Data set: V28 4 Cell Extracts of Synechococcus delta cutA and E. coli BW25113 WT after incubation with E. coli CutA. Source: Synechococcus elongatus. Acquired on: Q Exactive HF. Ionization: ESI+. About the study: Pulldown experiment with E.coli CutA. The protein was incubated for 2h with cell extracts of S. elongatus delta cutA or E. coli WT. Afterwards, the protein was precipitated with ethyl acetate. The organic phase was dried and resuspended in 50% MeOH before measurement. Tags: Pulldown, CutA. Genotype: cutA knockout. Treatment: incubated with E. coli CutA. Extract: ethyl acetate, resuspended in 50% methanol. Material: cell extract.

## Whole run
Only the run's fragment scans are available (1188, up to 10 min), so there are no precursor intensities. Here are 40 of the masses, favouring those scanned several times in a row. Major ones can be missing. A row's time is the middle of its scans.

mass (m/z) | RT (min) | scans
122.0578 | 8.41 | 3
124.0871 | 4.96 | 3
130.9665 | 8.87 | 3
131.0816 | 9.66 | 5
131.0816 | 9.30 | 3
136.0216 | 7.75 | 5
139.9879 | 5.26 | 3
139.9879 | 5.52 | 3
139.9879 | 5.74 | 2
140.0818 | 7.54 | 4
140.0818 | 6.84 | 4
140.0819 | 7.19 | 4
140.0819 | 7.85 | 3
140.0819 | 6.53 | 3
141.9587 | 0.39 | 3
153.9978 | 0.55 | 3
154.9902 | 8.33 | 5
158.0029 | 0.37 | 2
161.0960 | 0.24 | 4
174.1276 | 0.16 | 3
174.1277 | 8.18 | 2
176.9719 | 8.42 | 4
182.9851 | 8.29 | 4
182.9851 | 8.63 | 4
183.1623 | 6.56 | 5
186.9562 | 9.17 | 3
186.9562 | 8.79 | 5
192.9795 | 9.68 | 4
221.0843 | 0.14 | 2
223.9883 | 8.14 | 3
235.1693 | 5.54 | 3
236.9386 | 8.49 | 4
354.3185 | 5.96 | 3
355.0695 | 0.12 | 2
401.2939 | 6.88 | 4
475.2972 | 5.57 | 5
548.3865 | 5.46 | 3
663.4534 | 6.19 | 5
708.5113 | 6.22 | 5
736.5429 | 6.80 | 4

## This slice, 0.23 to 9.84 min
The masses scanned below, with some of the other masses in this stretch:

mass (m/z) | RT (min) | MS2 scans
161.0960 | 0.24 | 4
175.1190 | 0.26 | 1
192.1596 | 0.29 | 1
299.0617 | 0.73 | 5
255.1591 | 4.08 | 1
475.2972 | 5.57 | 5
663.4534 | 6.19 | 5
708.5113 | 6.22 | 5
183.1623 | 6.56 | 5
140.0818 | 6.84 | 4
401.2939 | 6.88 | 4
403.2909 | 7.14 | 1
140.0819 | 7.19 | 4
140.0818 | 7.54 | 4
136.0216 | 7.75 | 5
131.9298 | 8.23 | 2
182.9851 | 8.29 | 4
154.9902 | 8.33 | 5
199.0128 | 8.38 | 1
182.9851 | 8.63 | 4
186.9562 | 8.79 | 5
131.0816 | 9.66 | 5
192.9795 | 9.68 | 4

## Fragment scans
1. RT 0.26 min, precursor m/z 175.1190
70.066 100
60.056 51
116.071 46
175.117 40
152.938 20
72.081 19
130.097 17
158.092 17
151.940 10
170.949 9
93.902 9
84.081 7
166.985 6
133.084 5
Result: [M+H]+ of C6H14N4O2, probably Arginine, NC(N)=NCCCC(N)C(=O)O. (p = 0.84). Likely class: Carboxylic acids and derivatives.
Ranked candidates for C6H14N4O2 [M+H]+:
  0.84 Arginine, NC(N)=NCCCC(N)C(=O)O
  0.16 not listed
Assigned peaks:
  175.117 precursor
  158.092 C6H12N3O2+ (NH3 lost)
  130.097 C5H12N3O+ (CH3NO lost)
  116.071 C5H10NO2+ from *CCCC(N)C(=O)O
  84.081 C5H10N+ (CH5N3O2 lost)
  72.081 C4H10N+
  70.066 C4H8N+

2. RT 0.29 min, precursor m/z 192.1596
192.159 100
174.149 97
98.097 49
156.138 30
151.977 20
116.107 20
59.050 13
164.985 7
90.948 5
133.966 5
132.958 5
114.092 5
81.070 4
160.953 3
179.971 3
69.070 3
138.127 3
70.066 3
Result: [M+H]+ of C9H21NO3, probably Triisopropanolamine, CC(O)CN(CC(C)O)CC(C)O. (p = 0.86). Likely class: Organonitrogen compounds.
Ranked candidates for C9H21NO3 [M+H]+:
  0.86 Triisopropanolamine, CC(O)CN(CC(C)O)CC(C)O
  0.14 not listed
Assigned peaks:
  192.159 precursor
  174.149 C9H20NO2+ (H2O lost)
  156.138 C9H18NO+ (2 H2O lost)
  116.107 C6H14NO+ (C3H8O2 lost)
  114.092 C6H12NO+
  98.097 C6H12N+
  81.070 C6H9+
  59.050 C3H7O+

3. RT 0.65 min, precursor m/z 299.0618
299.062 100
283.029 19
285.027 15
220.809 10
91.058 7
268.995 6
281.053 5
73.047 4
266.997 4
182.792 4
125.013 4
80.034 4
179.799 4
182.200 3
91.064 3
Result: Likely metal adduct ion. (p = 0.52)

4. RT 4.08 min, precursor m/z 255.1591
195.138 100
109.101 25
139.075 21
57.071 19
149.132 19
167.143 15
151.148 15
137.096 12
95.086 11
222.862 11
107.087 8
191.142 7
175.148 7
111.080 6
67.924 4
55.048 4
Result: Ion C14H23O4+, likely [M+H]+ of C14H22O4; structure open. (p = 0.89).
Assigned peaks:
  195.138 C12H19O2+ (C2H4O2 lost)
  191.142 C13H19O+ (CH2O2 + H2O lost)
  175.148 C13H19+ (CH4O4 lost)
  167.143 C11H19O+ (C3H4O3 lost)
  151.148 C11H19+
  149.132 C11H17+
  139.075 C8H11O2+
  137.096 C9H13O+
  111.080 C7H11O+
  109.101 C8H13+
  107.087 C8H11+
  95.086 C7H11+
  57.071 C4H9+

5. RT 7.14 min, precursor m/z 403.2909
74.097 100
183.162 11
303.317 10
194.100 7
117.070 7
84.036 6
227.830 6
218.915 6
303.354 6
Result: Low-mass fragments fit 117.070 C9H9+, 74.097 C4H12N+. No confident formula. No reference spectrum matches.

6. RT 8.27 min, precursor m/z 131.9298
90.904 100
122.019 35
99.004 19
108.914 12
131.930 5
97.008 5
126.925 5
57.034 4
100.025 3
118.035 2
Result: Probably not a sample metabolite as such: iron adduct ion, FeC2H3NCl+. (p = 0.97)

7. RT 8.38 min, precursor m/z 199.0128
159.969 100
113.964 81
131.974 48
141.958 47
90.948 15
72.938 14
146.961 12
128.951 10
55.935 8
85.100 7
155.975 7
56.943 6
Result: Likely inorganic or metal-containing ion. (p = 0.80)

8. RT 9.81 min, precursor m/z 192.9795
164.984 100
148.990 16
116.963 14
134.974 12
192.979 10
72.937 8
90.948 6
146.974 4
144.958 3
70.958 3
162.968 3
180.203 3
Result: Likely inorganic or metal-containing ion. (p = 0.80)

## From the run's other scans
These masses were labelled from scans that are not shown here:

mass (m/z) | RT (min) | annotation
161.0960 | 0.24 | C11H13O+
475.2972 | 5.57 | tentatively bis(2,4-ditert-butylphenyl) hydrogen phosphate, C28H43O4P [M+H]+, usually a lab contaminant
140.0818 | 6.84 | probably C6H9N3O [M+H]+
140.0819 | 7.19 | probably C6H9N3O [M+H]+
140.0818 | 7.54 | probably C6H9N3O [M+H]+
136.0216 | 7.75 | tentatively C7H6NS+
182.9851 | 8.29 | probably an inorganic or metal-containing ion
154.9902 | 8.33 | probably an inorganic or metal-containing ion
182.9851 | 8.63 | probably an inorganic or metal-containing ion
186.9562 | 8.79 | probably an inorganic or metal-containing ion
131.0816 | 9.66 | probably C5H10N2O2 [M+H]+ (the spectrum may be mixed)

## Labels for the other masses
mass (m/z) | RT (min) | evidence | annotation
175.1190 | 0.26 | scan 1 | likely Arginine, C6H14N4O2 [M+H]+
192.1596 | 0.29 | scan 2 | likely Triisopropanolamine, C9H21NO3 [M+H]+, usually a lab contaminant
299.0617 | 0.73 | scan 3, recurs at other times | probably a metal adduct ion (perhaps background, or a peak's tail)
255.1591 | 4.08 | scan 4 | probably C14H22O4 [M+H]+
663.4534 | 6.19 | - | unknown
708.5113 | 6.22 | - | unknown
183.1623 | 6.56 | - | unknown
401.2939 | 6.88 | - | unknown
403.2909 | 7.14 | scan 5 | unknown
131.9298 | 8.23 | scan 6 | probably an iron adduct ion
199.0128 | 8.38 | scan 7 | probably an inorganic or metal-containing ion
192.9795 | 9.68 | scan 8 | probably an inorganic or metal-containing ion